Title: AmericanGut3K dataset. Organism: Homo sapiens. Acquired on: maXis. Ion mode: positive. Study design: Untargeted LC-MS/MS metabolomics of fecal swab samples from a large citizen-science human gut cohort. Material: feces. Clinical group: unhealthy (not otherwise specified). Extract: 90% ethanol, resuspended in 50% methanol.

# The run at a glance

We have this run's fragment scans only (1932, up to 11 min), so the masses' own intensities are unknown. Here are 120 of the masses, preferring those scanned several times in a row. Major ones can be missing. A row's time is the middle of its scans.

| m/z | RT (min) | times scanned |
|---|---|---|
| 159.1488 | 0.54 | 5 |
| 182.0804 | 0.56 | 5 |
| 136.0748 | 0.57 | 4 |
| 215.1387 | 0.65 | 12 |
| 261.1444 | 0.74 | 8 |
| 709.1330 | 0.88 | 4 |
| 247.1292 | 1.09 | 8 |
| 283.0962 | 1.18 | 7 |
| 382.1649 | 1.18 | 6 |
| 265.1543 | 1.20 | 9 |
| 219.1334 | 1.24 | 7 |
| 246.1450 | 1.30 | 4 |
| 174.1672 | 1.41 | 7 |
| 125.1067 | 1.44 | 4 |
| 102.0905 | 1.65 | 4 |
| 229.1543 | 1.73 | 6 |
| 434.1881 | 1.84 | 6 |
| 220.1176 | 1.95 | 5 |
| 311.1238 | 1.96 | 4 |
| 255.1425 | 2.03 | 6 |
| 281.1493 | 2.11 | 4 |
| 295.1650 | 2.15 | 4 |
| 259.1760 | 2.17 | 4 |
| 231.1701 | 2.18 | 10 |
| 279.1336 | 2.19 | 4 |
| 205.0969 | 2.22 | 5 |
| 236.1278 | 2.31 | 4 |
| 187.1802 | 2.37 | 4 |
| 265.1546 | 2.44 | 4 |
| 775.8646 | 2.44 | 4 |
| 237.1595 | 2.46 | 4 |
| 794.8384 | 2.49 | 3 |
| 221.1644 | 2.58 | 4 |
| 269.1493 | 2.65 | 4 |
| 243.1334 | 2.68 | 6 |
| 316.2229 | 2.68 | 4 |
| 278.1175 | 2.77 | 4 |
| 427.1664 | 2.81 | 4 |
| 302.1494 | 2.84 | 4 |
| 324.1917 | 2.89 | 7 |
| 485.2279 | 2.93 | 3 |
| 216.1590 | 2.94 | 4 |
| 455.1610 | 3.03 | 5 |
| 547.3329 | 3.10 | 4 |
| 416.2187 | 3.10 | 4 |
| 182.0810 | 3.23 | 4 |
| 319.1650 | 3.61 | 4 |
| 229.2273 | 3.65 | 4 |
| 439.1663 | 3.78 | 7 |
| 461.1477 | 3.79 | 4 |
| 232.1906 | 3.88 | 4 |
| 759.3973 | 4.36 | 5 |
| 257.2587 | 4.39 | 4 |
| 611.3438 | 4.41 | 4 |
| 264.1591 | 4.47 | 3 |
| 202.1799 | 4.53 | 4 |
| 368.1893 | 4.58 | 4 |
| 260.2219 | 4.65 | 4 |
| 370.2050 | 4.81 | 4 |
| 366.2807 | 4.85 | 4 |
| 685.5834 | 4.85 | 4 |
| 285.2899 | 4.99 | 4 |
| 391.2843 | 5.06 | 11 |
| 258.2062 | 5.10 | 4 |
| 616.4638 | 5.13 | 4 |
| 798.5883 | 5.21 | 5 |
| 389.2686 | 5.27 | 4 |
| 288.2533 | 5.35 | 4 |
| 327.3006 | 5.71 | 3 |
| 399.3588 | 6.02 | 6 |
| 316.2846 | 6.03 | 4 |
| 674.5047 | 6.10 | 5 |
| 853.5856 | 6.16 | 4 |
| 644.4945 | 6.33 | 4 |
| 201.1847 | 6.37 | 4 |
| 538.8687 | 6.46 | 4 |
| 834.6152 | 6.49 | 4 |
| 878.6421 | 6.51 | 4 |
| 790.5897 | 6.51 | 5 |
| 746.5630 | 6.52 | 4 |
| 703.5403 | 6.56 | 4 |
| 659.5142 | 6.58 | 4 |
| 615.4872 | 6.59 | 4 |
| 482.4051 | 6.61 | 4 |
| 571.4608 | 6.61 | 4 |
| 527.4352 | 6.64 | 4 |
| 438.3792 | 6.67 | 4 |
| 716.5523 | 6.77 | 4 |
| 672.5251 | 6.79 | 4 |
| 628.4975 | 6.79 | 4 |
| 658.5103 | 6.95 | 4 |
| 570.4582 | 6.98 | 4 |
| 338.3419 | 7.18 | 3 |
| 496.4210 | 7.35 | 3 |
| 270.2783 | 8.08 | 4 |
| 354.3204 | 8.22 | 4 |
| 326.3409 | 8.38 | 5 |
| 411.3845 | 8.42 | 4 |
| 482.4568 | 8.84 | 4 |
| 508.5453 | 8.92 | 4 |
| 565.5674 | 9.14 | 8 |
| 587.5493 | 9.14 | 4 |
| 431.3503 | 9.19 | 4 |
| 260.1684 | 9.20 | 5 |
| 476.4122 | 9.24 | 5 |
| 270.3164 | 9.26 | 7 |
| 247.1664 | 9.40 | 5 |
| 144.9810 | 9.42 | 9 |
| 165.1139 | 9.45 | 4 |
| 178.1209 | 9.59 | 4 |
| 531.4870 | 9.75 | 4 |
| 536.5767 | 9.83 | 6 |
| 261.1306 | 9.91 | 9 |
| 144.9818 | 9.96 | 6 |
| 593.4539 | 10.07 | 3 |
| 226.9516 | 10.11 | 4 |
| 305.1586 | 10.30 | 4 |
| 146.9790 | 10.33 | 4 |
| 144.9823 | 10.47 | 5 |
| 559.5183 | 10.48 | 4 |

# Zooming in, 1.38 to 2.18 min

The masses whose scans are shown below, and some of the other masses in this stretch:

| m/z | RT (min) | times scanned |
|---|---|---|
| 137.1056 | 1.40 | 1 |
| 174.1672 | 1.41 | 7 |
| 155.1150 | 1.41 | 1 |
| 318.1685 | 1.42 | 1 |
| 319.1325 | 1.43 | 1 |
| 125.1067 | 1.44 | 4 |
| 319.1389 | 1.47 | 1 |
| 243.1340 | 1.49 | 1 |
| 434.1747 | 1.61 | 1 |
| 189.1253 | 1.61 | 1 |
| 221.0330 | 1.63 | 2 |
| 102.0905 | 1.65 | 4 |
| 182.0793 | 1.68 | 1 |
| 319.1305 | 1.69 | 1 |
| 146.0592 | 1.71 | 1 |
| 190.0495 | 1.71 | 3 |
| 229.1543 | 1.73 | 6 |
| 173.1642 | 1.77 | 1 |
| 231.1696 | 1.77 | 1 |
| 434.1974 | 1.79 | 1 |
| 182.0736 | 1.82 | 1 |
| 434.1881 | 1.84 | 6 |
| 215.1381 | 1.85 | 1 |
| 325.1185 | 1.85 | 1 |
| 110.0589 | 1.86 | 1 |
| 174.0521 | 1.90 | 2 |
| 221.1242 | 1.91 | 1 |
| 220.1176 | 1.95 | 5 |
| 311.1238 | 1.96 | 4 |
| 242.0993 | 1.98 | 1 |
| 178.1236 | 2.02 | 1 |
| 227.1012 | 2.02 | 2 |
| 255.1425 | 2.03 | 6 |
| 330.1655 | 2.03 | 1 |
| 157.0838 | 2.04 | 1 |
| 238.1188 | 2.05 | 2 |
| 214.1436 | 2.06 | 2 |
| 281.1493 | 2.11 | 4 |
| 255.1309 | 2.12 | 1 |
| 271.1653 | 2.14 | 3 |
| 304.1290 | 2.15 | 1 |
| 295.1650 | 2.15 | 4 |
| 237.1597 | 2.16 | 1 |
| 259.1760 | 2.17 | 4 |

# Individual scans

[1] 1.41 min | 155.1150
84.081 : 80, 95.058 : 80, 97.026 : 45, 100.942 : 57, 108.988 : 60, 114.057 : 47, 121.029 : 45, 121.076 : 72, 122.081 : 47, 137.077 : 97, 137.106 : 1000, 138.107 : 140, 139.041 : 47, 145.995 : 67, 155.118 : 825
By mass alone: 137.106 C8H13N2+.

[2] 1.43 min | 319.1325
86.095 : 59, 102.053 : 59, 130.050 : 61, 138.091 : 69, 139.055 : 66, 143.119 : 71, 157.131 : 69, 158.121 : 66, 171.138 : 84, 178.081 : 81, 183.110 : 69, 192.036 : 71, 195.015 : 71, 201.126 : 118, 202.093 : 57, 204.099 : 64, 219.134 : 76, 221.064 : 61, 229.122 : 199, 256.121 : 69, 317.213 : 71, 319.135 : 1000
By mass alone: 171.138 C10H19O2+, 130.050 C5H8NO3+, 86.095 C5H12N+. Often a marker: 86.095 (leucine or isoleucine immonium); isomers are possible.

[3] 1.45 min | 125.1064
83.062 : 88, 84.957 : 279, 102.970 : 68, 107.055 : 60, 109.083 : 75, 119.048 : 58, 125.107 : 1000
Ion formula probably C7H13N2+. This scan alone may not settle the call.

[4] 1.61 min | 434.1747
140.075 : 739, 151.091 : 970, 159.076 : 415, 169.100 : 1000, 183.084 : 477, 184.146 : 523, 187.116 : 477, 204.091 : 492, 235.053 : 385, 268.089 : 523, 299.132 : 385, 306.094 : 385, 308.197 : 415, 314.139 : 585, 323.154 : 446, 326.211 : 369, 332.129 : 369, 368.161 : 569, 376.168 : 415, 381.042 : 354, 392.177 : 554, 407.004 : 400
By mass alone: 169.100 C13H13+.

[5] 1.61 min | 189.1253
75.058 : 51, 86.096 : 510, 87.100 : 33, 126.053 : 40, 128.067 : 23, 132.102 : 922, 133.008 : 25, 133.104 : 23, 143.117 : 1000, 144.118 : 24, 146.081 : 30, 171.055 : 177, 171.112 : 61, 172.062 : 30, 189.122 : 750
Unassigned.

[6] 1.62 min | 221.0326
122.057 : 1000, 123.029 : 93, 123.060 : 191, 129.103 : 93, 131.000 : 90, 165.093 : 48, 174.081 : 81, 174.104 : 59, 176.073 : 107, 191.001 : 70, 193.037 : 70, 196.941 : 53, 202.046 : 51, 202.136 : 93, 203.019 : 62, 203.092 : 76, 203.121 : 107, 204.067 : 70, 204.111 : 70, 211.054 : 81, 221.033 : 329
Formula candidates: C6H10N2O5P+ 0.18.

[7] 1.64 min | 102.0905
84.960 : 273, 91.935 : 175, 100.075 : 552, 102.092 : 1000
Ion formula probably C5H12NO+. May be an in-source fragment.

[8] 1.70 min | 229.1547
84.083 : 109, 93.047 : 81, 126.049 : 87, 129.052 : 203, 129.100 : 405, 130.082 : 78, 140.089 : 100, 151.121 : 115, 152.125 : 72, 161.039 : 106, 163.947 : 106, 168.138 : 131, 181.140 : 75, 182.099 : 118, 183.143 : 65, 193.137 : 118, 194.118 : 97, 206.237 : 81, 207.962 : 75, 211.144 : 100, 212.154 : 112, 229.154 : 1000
Ion formula probably C11H21N2O3+. This scan alone may not settle the call.

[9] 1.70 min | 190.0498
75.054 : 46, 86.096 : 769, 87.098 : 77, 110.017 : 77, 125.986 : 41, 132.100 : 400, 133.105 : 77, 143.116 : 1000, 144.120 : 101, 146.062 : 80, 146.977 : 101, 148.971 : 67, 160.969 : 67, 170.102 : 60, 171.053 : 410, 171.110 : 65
Ion formula probably C10H8NO3+. This scan alone may not settle the call. Some main peaks are unassigned, so the spectrum may be mixed.

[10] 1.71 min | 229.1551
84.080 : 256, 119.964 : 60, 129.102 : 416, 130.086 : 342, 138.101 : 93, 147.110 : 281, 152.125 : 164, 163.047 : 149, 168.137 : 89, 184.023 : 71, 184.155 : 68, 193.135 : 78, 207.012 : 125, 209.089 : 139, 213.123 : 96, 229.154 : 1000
C11H21N2O3+; most likely C11H20N2O3 as [M+H]+. No structure assigned. Class: Carboxylic acids and derivatives. This scan alone may not settle the call.
Peak assignments: 229.154 C11H21N2O3+ precursor | 213.123 C10H17N2O3+ (loss of CH4) | 168.137 C10H18NO+ (loss of CH3NO2) | 130.086 C6H12NO2+ (loss of C5H9NO) | 129.102 C6H13N2O+ | 84.080 C5H10N+

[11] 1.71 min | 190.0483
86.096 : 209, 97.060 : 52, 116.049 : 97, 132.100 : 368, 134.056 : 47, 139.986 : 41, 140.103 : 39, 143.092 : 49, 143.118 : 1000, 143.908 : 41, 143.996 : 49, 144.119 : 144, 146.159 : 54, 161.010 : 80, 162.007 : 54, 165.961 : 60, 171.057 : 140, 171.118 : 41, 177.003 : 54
Ion formula probably C10H8NO3+. This scan alone may not settle the call. Some main peaks are unassigned, so the spectrum may be mixed.

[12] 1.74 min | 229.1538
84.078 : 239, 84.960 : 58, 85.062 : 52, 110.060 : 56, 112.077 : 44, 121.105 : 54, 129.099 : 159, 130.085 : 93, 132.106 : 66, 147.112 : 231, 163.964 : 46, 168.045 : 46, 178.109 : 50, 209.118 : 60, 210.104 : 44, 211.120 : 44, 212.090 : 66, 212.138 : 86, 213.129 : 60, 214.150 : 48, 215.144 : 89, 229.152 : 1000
C11H21N2O3+; most likely C11H20N2O3 as [M+H]+. No structure assigned.

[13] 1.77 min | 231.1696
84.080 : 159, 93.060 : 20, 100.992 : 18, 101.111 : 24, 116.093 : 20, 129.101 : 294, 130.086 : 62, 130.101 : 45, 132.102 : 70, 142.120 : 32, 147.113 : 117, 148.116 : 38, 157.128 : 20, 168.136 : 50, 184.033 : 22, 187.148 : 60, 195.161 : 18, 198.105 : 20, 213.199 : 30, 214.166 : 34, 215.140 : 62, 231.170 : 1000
C11H23N2O3+; most likely C11H22N2O3 as [M+H]+. No structure assigned. Class: Carboxylic acids and derivatives.
Peak assignments: 231.170 C11H23N2O3+ precursor | 147.113 C6H15N2O2+ (loss of C5H8O) | 132.102 C6H14NO2+ (loss of C5H9NO) | 130.086 C6H12NO2+ | 129.101 C6H13N2O+ | 84.080 C5H10N+
Ranked candidates for C11H22N2O3 [M+H]+: 11% 2-amino-6-(pentanoylamino)hexanoic acid, CCCCC(=O)NCCCCC(N)C(=O)O (in silico) | 5% 6-amino-2-(2-methylbutanoylamino)hexanoic acid, CCC(C)C(=O)NC(CCCCN)C(=O)O | 3% Lys-C5:0, CCCCC(=O)NC(CCCCN)C(=O)O (in silico) | 81% not listed

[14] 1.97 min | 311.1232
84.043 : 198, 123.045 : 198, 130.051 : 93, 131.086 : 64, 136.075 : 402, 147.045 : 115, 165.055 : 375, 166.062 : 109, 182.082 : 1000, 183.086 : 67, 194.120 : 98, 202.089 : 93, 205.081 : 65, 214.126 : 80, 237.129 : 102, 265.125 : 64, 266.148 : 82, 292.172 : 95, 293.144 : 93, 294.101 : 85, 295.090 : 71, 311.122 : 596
[M+H]+ of C14H18N2O6; a weak lead is Glutamyltyrosine, NC(CCC(=O)NC(Cc1ccc(O)cc1)C(=O)O)C(=O)O or something close to it. Class: Carboxylic acids and derivatives. This scan alone may not settle the call.
Peak assignments: 311.122 C14H19N2O6+ precursor | 295.090 C13H15N2O6+ (loss of CH4) | 205.081 C7H13N2O5+ | 182.082 C9H12NO3+ | 166.062 C9H10O3+• | 136.075 C8H10NO+ | 131.086 C10H11+ | 84.043 C4H6NO+
Ranked candidates for C14H18N2O6 [M+H]+: 39% Glutamyltyrosine, NC(CCC(=O)NC(Cc1ccc(O)cc1)C(=O)O)C(=O)O | 12% alpha-Glutamyl-Tyrosine, NC(CCC(=O)O)C(=O)NC(Cc1ccc(O)cc1)C(=O)O | 49% not listed

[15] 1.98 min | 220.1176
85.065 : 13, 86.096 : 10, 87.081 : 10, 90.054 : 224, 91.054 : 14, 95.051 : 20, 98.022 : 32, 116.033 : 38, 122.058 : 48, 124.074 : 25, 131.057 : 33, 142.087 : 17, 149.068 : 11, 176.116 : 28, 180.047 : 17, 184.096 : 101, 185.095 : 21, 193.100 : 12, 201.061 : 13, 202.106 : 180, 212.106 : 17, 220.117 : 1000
Tentative: pantothenic acid (C9H17NO5, [M+H]+), CC(C)(CO)C(O)C(=O)NCCC(=O)O, or a close isomer. (Organooxygen compounds).
Peak assignments: 220.117 C9H18NO5+ precursor | 202.106 C9H16NO4+ (loss of H2O) | 184.096 C9H14NO3+ (loss of 2 H2O) | 142.087 C7H12NO2+ (loss of C2H6O3) | 90.054 C3H8NO2+ | 87.081 C5H11O+ | 85.065 C5H9O+

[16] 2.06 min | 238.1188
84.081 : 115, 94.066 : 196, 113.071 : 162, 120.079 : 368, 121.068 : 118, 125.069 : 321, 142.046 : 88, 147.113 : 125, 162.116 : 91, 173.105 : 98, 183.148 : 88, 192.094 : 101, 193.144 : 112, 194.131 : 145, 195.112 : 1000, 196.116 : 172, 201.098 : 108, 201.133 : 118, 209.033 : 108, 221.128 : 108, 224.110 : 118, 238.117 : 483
Mass differences fit HNCO to 195.112. By mass alone: 113.071 C5H9N2O+, 94.066 C6H8N+, 84.081 C5H10N+.

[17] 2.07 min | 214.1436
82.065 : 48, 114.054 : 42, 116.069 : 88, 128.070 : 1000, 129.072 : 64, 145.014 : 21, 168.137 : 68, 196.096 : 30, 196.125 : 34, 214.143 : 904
C11H20NO3+; most likely C11H19NO3 as [M+H]+. No structure assigned. Class: Carboxylic acids and derivatives.
Peak assignments: 214.143 C11H20NO3+ precursor | 168.137 C10H18NO+ (loss of CH2O2) | 128.070 C6H10NO2+ (loss of C5H10O) | 116.069 C5H10NO2+ (loss of C6H10O) | 82.065 C5H8N+
Ranked candidates for C11H19NO3 [M+H]+: 12% CCCC(=O)CC1CCCC(C(=O)O)N1 (in silico) | 88% not listed

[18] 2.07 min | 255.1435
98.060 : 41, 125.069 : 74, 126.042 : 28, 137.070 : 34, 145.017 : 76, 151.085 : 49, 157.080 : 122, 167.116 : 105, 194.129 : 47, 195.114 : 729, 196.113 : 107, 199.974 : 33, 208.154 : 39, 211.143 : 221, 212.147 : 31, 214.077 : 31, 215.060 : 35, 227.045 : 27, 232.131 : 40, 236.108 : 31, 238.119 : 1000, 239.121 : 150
Ion formula probably C11H19N4O3+. This scan alone may not settle the call.

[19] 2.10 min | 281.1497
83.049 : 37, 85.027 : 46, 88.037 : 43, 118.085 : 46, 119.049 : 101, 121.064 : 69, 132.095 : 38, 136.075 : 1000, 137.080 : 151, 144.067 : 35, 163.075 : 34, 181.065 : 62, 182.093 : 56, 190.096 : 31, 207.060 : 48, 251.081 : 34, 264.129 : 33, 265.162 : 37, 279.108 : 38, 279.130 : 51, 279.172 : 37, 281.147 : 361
Level 3: C14H20N2O4 | [M+H]+ | Tyrosyl-Valine or isomer | CC(C)C(NC(=O)C(N)Cc1ccc(O)cc1)C(=O)O. Class: Organic acids and derivatives > Carboxylic acids and derivatives.
Peak assignments: 281.147 C14H21N2O4+ precursor | 136.075 C8H10NO+ | 121.064 C8H9O+ | 119.049 C8H7O+ | 118.085 C5H12NO2+

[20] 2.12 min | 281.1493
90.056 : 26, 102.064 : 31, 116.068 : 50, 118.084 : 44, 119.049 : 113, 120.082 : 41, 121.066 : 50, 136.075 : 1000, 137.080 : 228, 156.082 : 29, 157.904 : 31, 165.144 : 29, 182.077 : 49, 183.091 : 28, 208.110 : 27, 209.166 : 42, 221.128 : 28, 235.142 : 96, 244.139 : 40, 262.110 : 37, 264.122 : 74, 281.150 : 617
[M+H]+ of C14H20N2O4; a weak lead is Tyrosyl-Valine, CC(C)C(NC(=O)C(N)Cc1ccc(O)cc1)C(=O)O or something close to it. Class: Carboxylic acids and derivatives.
Peak assignments: 281.150 C14H21N2O4+ precursor | 264.122 C14H18NO4+ (loss of NH3) | 235.142 C13H19N2O2+ (loss of CH2O2) | 136.075 C8H10NO+ | 119.049 C8H7O+
Ranked candidates for C14H20N2O4 [M+H]+: 32% Tyrosyl-Valine, CC(C)C(NC(=O)C(N)Cc1ccc(O)cc1)C(=O)O | 3% CCCC(NC(=O)C(N)Cc1ccc(O)cc1)C(=O)O (in silico) | 65% not listed

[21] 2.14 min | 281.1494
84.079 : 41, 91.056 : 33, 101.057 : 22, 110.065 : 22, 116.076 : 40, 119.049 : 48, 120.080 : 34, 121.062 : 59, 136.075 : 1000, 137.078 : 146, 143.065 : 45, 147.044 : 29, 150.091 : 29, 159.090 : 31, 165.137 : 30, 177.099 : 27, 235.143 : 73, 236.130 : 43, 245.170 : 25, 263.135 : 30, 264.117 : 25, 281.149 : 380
[M+H]+ of C14H20N2O4; a weak lead is Tyrosyl-Valine, CC(C)C(NC(=O)C(N)Cc1ccc(O)cc1)C(=O)O or something close to it. Class: Carboxylic acids and derivatives.
Peak assignments: 281.149 C14H21N2O4+ precursor | 235.143 C13H19N2O2+ (loss of CH2O2) | 136.075 C8H10NO+ | 119.049 C8H7O+
Ranked candidates for C14H20N2O4 [M+H]+: 22% Tyrosyl-Valine, CC(C)C(NC(=O)C(N)Cc1ccc(O)cc1)C(=O)O | 78% not listed

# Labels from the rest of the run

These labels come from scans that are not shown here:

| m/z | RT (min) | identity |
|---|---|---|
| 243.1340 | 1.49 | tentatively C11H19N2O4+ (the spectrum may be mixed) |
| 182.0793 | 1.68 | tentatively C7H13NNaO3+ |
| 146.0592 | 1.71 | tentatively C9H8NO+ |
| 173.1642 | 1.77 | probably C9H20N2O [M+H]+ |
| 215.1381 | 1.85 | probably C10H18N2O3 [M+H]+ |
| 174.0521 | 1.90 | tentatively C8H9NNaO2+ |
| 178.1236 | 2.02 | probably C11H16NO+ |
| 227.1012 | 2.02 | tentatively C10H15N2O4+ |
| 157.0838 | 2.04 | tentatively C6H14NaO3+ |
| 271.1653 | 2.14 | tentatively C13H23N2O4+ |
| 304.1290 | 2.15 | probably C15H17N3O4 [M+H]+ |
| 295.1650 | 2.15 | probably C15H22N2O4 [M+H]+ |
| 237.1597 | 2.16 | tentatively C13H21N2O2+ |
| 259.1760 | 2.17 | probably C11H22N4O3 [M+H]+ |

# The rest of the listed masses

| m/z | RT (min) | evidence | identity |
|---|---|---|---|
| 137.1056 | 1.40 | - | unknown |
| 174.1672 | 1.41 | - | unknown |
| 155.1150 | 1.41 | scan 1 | unknown |
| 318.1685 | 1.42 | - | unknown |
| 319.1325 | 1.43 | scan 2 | unknown |
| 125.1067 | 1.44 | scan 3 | tentatively C7H13N2+ |
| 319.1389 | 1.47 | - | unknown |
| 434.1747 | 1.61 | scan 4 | unknown |
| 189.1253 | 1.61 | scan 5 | unknown |
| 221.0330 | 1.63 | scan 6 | unknown |
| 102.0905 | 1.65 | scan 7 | tentatively C5H12NO+ |
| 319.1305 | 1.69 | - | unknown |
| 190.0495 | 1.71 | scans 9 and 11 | tentatively C10H8NO3+ (the spectrum may be mixed) |
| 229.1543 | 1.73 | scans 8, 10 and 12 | probably C11H20N2O3 [M+H]+ |
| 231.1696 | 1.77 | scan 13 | probably C11H22N2O3 [M+H]+ |
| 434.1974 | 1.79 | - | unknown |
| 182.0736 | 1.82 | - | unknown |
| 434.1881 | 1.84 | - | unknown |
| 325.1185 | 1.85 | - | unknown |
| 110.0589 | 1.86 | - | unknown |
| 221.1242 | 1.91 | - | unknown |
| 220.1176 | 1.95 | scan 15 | tentatively pantothenic acid or an isomer, C9H17NO5 [M+H]+ |
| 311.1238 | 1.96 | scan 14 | tentatively Glutamyltyrosine or an isomer, C14H18N2O6 [M+H]+ |
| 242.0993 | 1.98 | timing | probably [M+Na]+ of the molecule that gives 220.1176 (tentatively pantothenic acid or an isomer) |
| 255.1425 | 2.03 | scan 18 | tentatively C11H19N4O3+ |
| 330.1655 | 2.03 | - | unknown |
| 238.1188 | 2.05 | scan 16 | unknown |
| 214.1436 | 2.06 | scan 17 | probably C11H19NO3 [M+H]+ |
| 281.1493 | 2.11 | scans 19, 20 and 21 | tentatively Tyrosyl-Valine or an isomer, C14H20N2O4 [M+H]+ |
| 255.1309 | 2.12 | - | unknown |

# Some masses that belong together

- At 1.95 min, 2 masses probably come from one molecule, tentatively pantothenic acid or an isomer (C9H17NO5): 220.1176 [M+H]+ and 242.0993 [M+Na]+.